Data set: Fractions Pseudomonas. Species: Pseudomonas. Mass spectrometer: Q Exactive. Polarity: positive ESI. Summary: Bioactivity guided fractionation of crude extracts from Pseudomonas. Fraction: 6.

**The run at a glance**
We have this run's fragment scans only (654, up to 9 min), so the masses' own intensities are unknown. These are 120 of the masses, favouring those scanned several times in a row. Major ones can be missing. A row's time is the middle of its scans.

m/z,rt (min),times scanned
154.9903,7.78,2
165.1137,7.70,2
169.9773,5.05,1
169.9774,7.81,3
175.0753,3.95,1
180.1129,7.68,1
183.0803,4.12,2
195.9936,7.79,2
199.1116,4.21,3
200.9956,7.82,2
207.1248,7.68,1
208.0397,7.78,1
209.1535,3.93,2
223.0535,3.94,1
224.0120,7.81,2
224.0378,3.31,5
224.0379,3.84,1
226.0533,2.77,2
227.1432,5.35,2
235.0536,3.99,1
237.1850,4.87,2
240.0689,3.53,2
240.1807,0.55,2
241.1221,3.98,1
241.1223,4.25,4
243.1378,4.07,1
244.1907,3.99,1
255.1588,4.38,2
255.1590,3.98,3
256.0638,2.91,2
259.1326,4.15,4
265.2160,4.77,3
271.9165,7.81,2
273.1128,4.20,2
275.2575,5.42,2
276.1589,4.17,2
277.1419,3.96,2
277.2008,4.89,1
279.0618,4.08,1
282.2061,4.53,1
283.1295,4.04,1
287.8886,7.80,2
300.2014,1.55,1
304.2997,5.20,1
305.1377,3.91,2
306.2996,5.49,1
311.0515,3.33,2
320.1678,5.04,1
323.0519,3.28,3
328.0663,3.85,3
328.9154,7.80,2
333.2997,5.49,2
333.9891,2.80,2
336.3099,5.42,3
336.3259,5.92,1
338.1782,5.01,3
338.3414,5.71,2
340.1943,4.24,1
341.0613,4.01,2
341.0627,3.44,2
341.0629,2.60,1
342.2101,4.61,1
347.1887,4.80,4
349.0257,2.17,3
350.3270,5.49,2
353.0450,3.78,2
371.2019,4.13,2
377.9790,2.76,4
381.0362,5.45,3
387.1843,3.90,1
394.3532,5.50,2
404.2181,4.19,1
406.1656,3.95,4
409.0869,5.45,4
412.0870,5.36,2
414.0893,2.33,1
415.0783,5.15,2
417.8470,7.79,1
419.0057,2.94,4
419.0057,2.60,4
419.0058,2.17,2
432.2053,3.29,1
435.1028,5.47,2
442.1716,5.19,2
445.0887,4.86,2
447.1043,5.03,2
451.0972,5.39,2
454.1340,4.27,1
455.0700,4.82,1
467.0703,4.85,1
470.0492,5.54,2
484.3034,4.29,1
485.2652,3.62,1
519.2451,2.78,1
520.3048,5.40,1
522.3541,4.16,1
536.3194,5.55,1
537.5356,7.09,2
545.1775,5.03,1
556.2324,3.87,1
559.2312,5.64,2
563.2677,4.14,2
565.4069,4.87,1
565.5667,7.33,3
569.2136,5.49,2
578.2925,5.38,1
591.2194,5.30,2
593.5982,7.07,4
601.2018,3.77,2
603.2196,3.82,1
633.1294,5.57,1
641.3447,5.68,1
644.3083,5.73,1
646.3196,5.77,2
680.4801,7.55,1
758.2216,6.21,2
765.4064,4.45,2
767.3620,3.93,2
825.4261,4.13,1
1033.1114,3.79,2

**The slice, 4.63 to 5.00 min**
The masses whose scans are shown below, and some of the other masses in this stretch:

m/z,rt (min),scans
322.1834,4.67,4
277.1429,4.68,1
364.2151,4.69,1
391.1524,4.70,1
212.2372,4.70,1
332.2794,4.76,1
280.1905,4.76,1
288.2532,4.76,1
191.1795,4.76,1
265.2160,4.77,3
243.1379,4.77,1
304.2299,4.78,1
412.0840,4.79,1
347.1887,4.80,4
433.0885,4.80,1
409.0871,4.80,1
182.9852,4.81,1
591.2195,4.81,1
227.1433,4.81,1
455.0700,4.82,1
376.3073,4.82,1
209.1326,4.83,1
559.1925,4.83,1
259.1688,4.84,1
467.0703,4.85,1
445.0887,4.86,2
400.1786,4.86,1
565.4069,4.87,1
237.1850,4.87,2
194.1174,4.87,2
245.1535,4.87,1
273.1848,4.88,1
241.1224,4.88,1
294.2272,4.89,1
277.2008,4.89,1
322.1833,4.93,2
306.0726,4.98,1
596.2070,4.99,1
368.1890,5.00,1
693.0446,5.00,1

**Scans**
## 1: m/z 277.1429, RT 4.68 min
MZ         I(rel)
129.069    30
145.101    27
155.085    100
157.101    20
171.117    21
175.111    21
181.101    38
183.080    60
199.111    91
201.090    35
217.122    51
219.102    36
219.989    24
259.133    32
Composition C16H21O4+; not identified further.
Assigned peaks: 259.133 = C16H19O3+ (H2O lost) | 219.102 = C13H15O3+ (C3H6O lost) | 217.122 = C14H17O2+ (C2H4O2 lost) | 201.090 = C13H13O2+ (C3H8O2 lost) | 199.111 = C14H15O+ (C2H6O3 lost) | 183.080 = C13H11O+ | 181.101 = C14H13+ | 175.111 = C12H15O+ (C4H6O3 lost) | 171.117 = C13H15+ (C3H6O4 lost) | 157.101 = C12H13+ (C4H8O4 lost) | 155.085 = C12H11+ (C4H10O4 lost) | 145.101 = C11H13+ (C5H8O4 lost) | 129.069 = C10H9+ (C6H12O4 lost)

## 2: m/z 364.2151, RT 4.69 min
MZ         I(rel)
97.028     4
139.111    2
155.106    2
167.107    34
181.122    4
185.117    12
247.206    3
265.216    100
Ion formula probably C17H34NO5S+.
Assigned peaks: 265.216 = C17H29O2+ | 185.117 = C10H17O3+ (C7H17NO2S lost) | 167.107 = C10H15O2+ | 97.028 = C5H5O2+

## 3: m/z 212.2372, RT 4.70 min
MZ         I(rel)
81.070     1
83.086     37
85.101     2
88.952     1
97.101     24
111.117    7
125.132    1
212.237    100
Composition C14H30N+; not identified further.
Assigned peaks: 212.237 = C14H30N+ precursor | 111.117 = C8H15+ (C6H15N lost) | 97.101 = C7H13+ (C7H17N lost) | 85.101 = C6H13+ (C8H17N lost) | 83.086 = C6H11+ (C8H19N lost)

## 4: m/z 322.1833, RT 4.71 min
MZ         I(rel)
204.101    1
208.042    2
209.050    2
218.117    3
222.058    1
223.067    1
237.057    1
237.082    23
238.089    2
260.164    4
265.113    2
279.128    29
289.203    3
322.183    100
Ion formula probably C18H28NO2S+.
Assigned peaks: 322.183 = C18H28NO2S+ precursor | 289.203 = C18H27NO2+• | 279.128 = C15H21NO2S+• | 260.164 = C16H22NO2+ (C2H6S lost) | 238.089 = C12H16NO2S+ (C6H12 lost) | 237.082 = C12H15NO2S+• | 218.117 = C13H16NO2+ (C5H12S lost) | 208.042 = C10H10NO2S+ (C8H18 lost)

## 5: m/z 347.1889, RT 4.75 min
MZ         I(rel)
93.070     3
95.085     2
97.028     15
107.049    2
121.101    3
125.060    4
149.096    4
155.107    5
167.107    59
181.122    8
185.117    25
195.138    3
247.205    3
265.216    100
Ion formula probably C17H31O5S+.
Assigned peaks: 265.216 = C17H29O2+ (H2O3S lost) | 185.117 = C10H17O3+ (C7H14O2S lost) | 181.122 = C11H17O2+ (C6H14O3S lost) | 167.107 = C10H15O2+ (C7H16O3S lost) | 155.107 = C9H15O2+ (C8H16O3S lost) | 97.028 = C5H5O2+

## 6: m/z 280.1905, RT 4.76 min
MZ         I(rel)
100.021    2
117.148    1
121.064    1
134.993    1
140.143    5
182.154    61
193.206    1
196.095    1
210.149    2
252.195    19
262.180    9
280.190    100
Composition C16H26NO3+; not identified further.
Assigned peaks: 280.190 = C16H26NO3+ precursor | 262.180 = C16H24NO2+ (H2O lost) | 252.195 = C15H26NO2+ (CO lost) | 182.154 = C11H20NO+ (C5H6O2 lost) | 140.143 = C9H18N+ (C7H8O3 lost)

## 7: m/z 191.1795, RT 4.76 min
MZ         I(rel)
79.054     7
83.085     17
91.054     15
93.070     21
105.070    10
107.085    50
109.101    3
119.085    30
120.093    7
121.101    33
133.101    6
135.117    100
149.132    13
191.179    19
Composition C14H23+; not identified further. Possibly formed in the source.
Assigned peaks: 191.179 = C14H23+ precursor | 149.132 = C11H17+ (C3H6 lost) | 135.117 = C10H15+ (C4H8 lost) | 133.101 = C10H13+ (C4H10 lost) | 121.101 = C9H13+ (C5H10 lost) | 119.085 = C9H11+ (C5H12 lost) | 107.085 = C8H11+ (C6H12 lost) | 105.070 = C8H9+ (C6H14 lost) | 93.070 = C7H9+ (C7H14 lost) | 91.054 = C7H7+ (C7H16 lost) | 83.085 = C6H11+ (C8H12 lost) | 79.054 = C6H7+ (C8H16 lost)

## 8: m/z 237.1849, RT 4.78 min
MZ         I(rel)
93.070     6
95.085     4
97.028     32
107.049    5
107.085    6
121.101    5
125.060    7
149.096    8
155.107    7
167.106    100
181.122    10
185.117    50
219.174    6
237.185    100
Composition C15H25O2+; not identified further.
Assigned peaks: 237.185 = C15H25O2+ precursor | 219.174 = C15H23O+ (H2O lost) | 181.122 = C11H17O2+ (C4H8 lost) | 167.106 = C10H15O2+ (C5H10 lost) | 155.107 = C9H15O2+ (C6H10 lost) | 149.096 = C10H13O+ (C5H12O lost) | 125.060 = C7H9O2+ (C8H16 lost) | 121.101 = C9H13+ (C6H12O2 lost) | 107.085 = C8H11+ (C7H14O2 lost) | 107.049 = C7H7O+ (C8H18O lost) | 97.028 = C5H5O2+ (C10H20 lost) | 95.085 = C7H11+ (C8H14O2 lost) | 93.070 = C7H9+ (C8H16O2 lost)

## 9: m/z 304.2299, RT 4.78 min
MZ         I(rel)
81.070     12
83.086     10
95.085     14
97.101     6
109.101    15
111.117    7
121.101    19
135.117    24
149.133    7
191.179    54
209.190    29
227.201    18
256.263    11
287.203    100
Composition C16H34NO2S+; not identified further.
Assigned peaks: 287.203 = C16H31O2S+ (NH3 lost) | 256.263 = C16H34NO+ (OS lost) | 227.201 = C14H27O2+ (C2H7NS lost) | 209.190 = C14H25O+ | 191.179 = C14H23+ | 149.133 = C11H17+ | 135.117 = C10H15+ | 121.101 = C9H13+ | 111.117 = C8H15+ (C8H19NO2S lost) | 109.101 = C8H13+ | 97.101 = C7H13+ | 95.085 = C7H11+ | 83.086 = C6H11+ | 81.070 = C6H9+

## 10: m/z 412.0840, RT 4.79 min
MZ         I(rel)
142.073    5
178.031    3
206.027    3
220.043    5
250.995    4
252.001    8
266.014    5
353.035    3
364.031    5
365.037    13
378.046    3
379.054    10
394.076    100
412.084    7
Candidate ion formulas, none certain: C21H16ClFN3O3+, score 0.32.

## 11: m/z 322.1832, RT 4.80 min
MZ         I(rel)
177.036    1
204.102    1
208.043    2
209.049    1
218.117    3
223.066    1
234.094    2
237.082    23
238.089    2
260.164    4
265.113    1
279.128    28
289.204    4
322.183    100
Ion formula probably C18H28NO2S+.
Assigned peaks: 322.183 = C18H28NO2S+ precursor | 289.204 = C18H27NO2+• | 279.128 = C15H21NO2S+• | 260.164 = C16H22NO2+ (C2H6S lost) | 238.089 = C12H16NO2S+ (C6H12 lost) | 237.082 = C12H15NO2S+• | 234.094 = C13H16NOS+ (C5H12O lost) | 218.117 = C13H16NO2+ (C5H12S lost) | 208.043 = C10H10NO2S+ (C8H18 lost)

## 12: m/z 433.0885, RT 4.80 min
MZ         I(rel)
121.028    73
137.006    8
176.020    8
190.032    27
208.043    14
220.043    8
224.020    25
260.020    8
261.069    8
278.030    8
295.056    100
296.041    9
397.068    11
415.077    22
C20H21N2O5S2+; most likely C20H20N2O5S2 as [M+H]+. No structure assigned.
Assigned peaks: 415.077 = C20H19N2O4S2+ (H2O lost) | 397.068 = C20H17N2O3S2+ (2 H2O lost) | 296.041 = C13H14NO3S2+ (C7H7NO2 lost) | 295.056 = C13H15N2O2S2+ (C7H6O3 lost) | 278.030 = C13H12NO2S2+ (C7H9NO3 lost) | 261.069 = C13H13N2O2S+ (C7H8O3S lost) | 260.020 = C13H10NOS2+ (C7H11NO4 lost) | 224.020 = C10H10NOS2+ | 220.043 = C11H10NO2S+ | 208.043 = C10H10NO2S+ | 190.032 = C10H8NOS+ | 176.020 = C6H10NOS2+ | 137.006 = C7H5OS+ | 121.028 = C7H5O2+

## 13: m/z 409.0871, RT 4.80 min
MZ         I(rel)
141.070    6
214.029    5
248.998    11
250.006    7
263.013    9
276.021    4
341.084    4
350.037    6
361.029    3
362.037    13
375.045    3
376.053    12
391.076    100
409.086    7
Neutral losses: H2O to 391.076. Candidate ion formulas, none certain: C23H19Cl2N2O+, score 0.80. The first would be C23H18Cl2N2O as [M+H]+. Assuming C23H19Cl2N2O+: peaks explained: 391.076 C23H17Cl2N2+, 263.013 C13H9Cl2N2+, 248.998 C12H7Cl2N2+, 141.070 C11H9+.

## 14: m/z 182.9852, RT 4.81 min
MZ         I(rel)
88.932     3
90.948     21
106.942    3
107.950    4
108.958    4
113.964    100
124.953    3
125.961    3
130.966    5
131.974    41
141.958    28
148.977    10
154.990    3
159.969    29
Reads as iron adduct ion (FeC5H7N2O2+).

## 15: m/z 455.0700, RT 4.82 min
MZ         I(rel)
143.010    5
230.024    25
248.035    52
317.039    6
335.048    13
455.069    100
Elutes with scan 12, and together they fit one molecule, C20H20N2O5S2, as [M+H]+ there and [M+Na]+ here. The ion is then C20H20N2NaO5S2+.
Assigned peaks: 455.069 = C20H20N2NaO5S2+ precursor | 143.010 = C7H4NaO2+

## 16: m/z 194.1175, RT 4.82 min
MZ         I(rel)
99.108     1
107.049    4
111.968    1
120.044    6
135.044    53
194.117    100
C11H16NO2+; most likely C11H15NO2 as [M+H]+. No structure assigned.
Candidates for C11H15NO2 [M+H]+, with the chance of each: 1,3-Benzodioxolylbutanamine, CCC(N)Cc1ccc2c(c1)OCO2: 0.09 | CNC(C)Cc1cccc(C(=O)O)c1 (in silico): 0.07 | 2-phenyl-2-(propan-2-ylamino)acetic acid, CC(C)NC(C(=O)O)c1ccccc1: 0.05 | something else: 0.79
Assigned peaks: 194.117 = C11H16NO2+ precursor | 135.044 = C8H7O2+ (C3H9N lost) | 120.044 = C7H6NO+ (C4H10O lost) | 107.049 = C7H7O+ (C4H9NO lost)

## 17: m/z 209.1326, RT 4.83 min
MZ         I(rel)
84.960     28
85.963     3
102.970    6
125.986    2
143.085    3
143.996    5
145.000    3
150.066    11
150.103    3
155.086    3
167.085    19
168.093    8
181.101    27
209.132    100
Ion formula probably C16H17+. Possibly formed in the source.
Assigned peaks: 209.132 = C16H17+ precursor | 181.101 = C14H13+ (C2H4 lost) | 168.093 = C13H12+• | 167.085 = C13H11+ (C3H6 lost) | 155.086 = C12H11+ (C4H6 lost) | 143.085 = C11H11+ (C5H6 lost)

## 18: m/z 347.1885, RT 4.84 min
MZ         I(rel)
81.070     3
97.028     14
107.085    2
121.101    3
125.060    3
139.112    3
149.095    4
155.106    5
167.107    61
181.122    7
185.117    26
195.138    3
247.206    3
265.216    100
Ion formula probably C17H31O5S+.
Assigned peaks: 265.216 = C17H29O2+ (H2O3S lost) | 185.117 = C10H17O3+ (C7H14O2S lost) | 181.122 = C11H17O2+ (C6H14O3S lost) | 167.107 = C10H15O2+ (C7H16O3S lost) | 155.106 = C9H15O2+ (C8H16O3S lost) | 97.028 = C5H5O2+

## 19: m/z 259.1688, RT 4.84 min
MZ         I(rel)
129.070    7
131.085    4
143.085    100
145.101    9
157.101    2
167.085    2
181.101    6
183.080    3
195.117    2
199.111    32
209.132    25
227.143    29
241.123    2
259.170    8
Composition C17H23O2+; not identified further.
Assigned peaks: 259.170 = C17H23O2+ precursor | 227.143 = C16H19O+ (CH4O lost) | 209.132 = C16H17+ | 199.111 = C14H15O+ (C3H8O lost) | 181.101 = C14H13+ | 145.101 = C11H13+ (C6H10O2 lost) | 143.085 = C11H11+ (C6H12O2 lost) | 131.085 = C10H11+ (C7H12O2 lost) | 129.070 = C10H9+ (C7H14O2 lost)

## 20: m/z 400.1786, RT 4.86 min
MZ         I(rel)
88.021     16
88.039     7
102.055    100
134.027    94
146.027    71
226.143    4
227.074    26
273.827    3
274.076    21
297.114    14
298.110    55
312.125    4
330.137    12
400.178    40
C19H30NO6S+; most likely C19H29NO6S as [M+H]+. No structure assigned. Class: Carboxylic acids and derivatives.
Assigned peaks: 400.178 = C19H30NO6S+ precursor | 330.137 = C15H24NO5S+ (C4H6O lost) | 298.110 = C14H20NO4S+ (C5H10O2 lost) | 297.114 = C15H21O4S+ (C4H9NO2 lost) | 274.076 = C11H16NO5S+ (C8H14O lost) | 227.074 = C11H15O3S+ (C8H15NO3 lost) | 226.143 = C12H20NO3+ (C7H10O3S lost) | 146.027 = C5H8NO2S+ | 134.027 = C4H8NO2S+ | 102.055 = C4H8NO2+ | 88.039 = C3H6NO2+ | 88.021 = C3H6NS+

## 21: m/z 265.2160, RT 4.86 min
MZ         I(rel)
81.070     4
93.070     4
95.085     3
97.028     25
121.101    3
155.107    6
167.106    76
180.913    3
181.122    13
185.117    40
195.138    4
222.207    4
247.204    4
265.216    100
Composition C17H29O2+; not identified further.
Assigned peaks: 265.216 = C17H29O2+ precursor | 195.138 = C12H19O2+ (C5H10 lost) | 181.122 = C11H17O2+ (C6H12 lost) | 167.106 = C10H15O2+ (C7H14 lost) | 155.107 = C9H15O2+ (C8H14 lost) | 121.101 = C9H13+ (C8H16O2 lost) | 97.028 = C5H5O2+ (C12H24 lost) | 95.085 = C7H11+ (C10H18O2 lost) | 93.070 = C7H9+ (C10H20O2 lost) | 81.070 = C6H9+ (C11H20O2 lost)

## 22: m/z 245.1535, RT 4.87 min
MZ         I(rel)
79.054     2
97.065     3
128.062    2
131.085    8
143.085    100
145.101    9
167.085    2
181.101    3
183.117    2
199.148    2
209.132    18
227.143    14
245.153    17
Composition C16H21O2+; not identified further.
Assigned peaks: 245.153 = C16H21O2+ precursor | 227.143 = C16H19O+ (H2O lost) | 209.132 = C16H17+ (2 H2O lost) | 145.101 = C11H13+ (C5H8O2 lost) | 143.085 = C11H11+ (C5H10O2 lost) | 131.085 = C10H11+ (C6H10O2 lost)

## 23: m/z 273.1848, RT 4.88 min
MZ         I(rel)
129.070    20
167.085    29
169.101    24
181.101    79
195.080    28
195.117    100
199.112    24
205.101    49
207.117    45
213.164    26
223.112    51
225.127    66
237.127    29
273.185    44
Ion formula probably C18H25O2+.
Assigned peaks: 273.185 = C18H25O2+ precursor | 225.127 = C16H17O+ | 213.164 = C16H21+ (C2H4O2 lost) | 207.117 = C16H15+ | 199.112 = C14H15O+ (C4H10O lost) | 195.117 = C15H15+ | 169.101 = C13H13+ (C5H12O2 lost) | 129.070 = C10H9+ (C8H16O2 lost)

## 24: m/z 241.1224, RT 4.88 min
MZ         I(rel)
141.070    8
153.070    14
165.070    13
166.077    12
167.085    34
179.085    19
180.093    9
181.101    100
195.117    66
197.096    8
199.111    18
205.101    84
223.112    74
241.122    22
Composition C16H17O2+; not identified further.
Assigned peaks: 241.122 = C16H17O2+ precursor | 223.112 = C16H15O+ (H2O lost) | 205.101 = C16H13+ (2 H2O lost) | 199.111 = C14H15O+ (C2H2O lost) | 197.096 = C14H13O+ (C2H4O lost) | 195.117 = C15H15+ (CH2O2 lost) | 181.101 = C14H13+ (C2H4O2 lost) | 179.085 = C14H11+ (C2H6O2 lost) | 167.085 = C13H11+ (C3H6O2 lost) | 166.077 = C13H10+• | 165.070 = C13H9+ (C3H8O2 lost) | 153.070 = C12H9+ (C4H8O2 lost) | 141.070 = C11H9+ (C5H8O2 lost)

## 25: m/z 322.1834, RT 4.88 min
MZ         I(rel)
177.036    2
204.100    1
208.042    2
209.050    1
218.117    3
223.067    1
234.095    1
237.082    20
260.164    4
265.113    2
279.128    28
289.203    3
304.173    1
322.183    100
Ion formula probably C18H28NO2S+.
Assigned peaks: 322.183 = C18H28NO2S+ precursor | 289.203 = C18H27NO2+• | 279.128 = C15H21NO2S+• | 260.164 = C16H22NO2+ (C2H6S lost) | 237.082 = C12H15NO2S+• | 218.117 = C13H16NO2+ (C5H12S lost) | 208.042 = C10H10NO2S+ (C8H18 lost) | 177.036 = C10H9OS+ (C8H19NO lost)

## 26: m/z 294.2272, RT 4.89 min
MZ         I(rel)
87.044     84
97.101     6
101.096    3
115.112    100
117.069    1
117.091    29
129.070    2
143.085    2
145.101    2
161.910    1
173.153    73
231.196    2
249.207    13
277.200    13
C14H32NO5+; most likely C14H28O5 as [M+NH4]+. No structure assigned.
Candidates for C14H28O5 [M+NH4]+, with the chance of each: 2-[2-(2-butoxypropoxy)propoxy]propyl formate, CCCCOC(C)COC(C)COC(C)COC=O: 0.09 | CCCCOCC(C)OCC(C)OCC(C)OC=O (in silico): 0.07 | CCCCOCCCOCCCOCCCOC=O (in silico): 0.03 | 2-[2-(2-butan-2-yloxypropoxy)propoxy]propyl formate, CCC(C)OC(C)COC(C)COC(C)COC=O: 0.03 | something else: 0.78
Assigned peaks: 277.200 = C14H29O5+ (NH3 lost) | 249.207 = C13H29O4+ (CH3NO lost) | 173.153 = C10H21O2+ (C4H11NO3 lost) | 117.091 = C6H13O2+ (C8H19NO3 lost) | 115.112 = C7H15O+ (C7H17NO4 lost) | 97.101 = C7H13+ | 87.044 = C4H7O2+

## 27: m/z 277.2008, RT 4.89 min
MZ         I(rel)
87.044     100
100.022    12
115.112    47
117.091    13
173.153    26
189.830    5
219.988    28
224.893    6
Appears at about the same time as scan 26, and the two masses fit one molecule, C14H28O5, as [M+NH4]+ there and [M+H]+ here. The ion is then C14H29O5+.
Assigned peaks: 173.153 = C10H21O2+ (C4H8O3 lost) | 117.091 = C6H13O2+ (C8H16O3 lost) | 115.112 = C7H15O+ (C7H14O4 lost) | 87.044 = C4H7O2+ (C10H22O3 lost)

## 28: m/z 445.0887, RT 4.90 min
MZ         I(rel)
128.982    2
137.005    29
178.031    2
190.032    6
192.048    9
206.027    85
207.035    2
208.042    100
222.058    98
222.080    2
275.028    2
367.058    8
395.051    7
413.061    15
Ion formula probably C21H21N2O5S2+.
Assigned peaks: 413.061 = C20H17N2O4S2+ (CH4O lost) | 395.051 = C20H15N2O3S2+ | 367.058 = C19H15N2O2S2+ (C2H6O3 lost) | 222.058 = C11H12NO2S+ | 208.042 = C10H10NO2S+ | 206.027 = C10H8NO2S+ | 192.048 = C10H10NOS+ | 190.032 = C10H8NOS+ | 137.005 = C7H5OS+

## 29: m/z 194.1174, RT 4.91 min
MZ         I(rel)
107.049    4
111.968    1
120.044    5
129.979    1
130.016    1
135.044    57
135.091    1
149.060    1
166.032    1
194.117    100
Composition C11H16NO2+; not identified further.
Assigned peaks: 194.117 = C11H16NO2+ precursor | 135.044 = C8H7O2+ (C3H9N lost) | 120.044 = C7H6NO+ (C4H10O lost) | 107.049 = C7H7O+ (C4H9NO lost)

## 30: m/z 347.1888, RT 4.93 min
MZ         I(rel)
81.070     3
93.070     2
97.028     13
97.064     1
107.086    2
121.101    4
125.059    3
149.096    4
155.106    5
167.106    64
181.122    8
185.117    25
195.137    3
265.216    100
Ion formula probably C17H31O5S+.
Assigned peaks: 265.216 = C17H29O2+ (H2O3S lost) | 185.117 = C10H17O3+ (C7H14O2S lost) | 181.122 = C11H17O2+ (C6H14O3S lost) | 167.106 = C10H15O2+ (C7H16O3S lost) | 155.106 = C9H15O2+ (C8H16O3S lost) | 97.028 = C5H5O2+

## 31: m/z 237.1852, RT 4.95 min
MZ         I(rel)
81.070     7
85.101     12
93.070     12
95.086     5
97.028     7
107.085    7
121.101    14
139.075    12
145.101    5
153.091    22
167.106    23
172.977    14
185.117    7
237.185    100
C15H25O2+; most likely C15H24O2 as [M+H]+. No structure assigned.
Assigned peaks: 237.185 = C15H25O2+ precursor | 167.106 = C10H15O2+ (C5H10 lost) | 153.091 = C9H13O2+ (C6H12 lost) | 139.075 = C8H11O2+ (C7H14 lost) | 121.101 = C9H13+ (C6H12O2 lost) | 107.085 = C8H11+ (C7H14O2 lost) | 97.028 = C5H5O2+ (C10H20 lost) | 95.086 = C7H11+ (C8H14O2 lost) | 93.070 = C7H9+ (C8H16O2 lost) | 85.101 = C6H13+ (C9H12O2 lost) | 81.070 = C6H9+ (C9H16O2 lost)

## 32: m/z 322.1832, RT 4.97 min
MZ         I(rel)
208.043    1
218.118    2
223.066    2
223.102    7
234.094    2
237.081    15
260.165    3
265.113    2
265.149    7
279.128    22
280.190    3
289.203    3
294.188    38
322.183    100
The ion is best explained as C18H28NO2S+.
Assigned peaks: 322.183 = C18H28NO2S+ precursor | 294.188 = C17H28NOS+ (CO lost) | 279.128 = C15H21NO2S+• | 265.149 = C15H23NOS+• | 260.165 = C16H22NO2+ (C2H6S lost) | 237.081 = C12H15NO2S+• | 234.094 = C13H16NOS+ (C5H12O lost) | 223.102 = C12H17NOS+• | 218.118 = C13H16NO2+ (C5H12S lost)

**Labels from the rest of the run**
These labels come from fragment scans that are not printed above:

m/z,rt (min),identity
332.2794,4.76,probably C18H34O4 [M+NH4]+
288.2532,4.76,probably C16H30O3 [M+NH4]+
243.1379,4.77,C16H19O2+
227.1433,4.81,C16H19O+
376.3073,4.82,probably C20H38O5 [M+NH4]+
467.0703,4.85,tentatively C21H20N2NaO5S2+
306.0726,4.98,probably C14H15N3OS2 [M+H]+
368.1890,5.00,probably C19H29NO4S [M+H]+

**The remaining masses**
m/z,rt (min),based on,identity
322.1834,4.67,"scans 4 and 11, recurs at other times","tentatively C18H28NO2S+ (perhaps background, or a peak's tail)"
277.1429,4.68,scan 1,C16H21O4+
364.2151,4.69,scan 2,tentatively C17H34NO5S+
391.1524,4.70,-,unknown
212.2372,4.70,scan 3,C14H30N+
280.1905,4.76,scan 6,C16H26NO3+
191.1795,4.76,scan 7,C14H23+
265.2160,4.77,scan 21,C17H29O2+
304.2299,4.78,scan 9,C16H34NO2S+
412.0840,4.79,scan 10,unknown
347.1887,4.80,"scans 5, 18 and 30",tentatively C17H31O5S+
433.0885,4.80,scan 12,probably C20H20N2O5S2 [M+H]+
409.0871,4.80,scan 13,unknown
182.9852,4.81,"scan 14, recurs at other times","probably an iron adduct ion (perhaps background, or a peak's tail)"
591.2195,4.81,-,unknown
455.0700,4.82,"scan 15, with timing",probably [M+Na]+ of the molecule that gives 433.0885 (C20H20N2O5S2)
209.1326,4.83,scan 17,tentatively C16H17+
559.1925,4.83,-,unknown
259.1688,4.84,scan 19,C17H23O2+
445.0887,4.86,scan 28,tentatively C21H21N2O5S2+
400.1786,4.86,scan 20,probably C19H29NO6S [M+H]+
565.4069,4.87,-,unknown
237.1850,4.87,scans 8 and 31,probably C15H24O2 [M+H]+
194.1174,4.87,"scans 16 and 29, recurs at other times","probably C11H15NO2 [M+H]+ (perhaps background, or a peak's tail)"
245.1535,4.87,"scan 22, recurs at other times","C16H21O2+ (perhaps background, or a peak's tail)"
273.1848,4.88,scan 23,tentatively C18H25O2+
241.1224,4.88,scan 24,C16H17O2+
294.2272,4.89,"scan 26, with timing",probably [M+NH4]+ of the molecule that gives 277.2008 (C14H28O5)
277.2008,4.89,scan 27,probably C14H28O5 [M+H]+
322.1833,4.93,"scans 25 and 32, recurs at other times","tentatively C18H28NO2S+ (perhaps background, or a peak's tail)"
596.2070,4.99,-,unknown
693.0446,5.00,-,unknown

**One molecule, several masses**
- At 4.80 min, 2 masses probably come from one molecule, C20H20N2O5S2: 433.0885 [M+H]+ and 455.0700 [M+Na]+.
- At 4.89 min, 2 masses probably come from one molecule, C14H28O5: 277.2008 [M+H]+ and 294.2272 [M+NH4]+.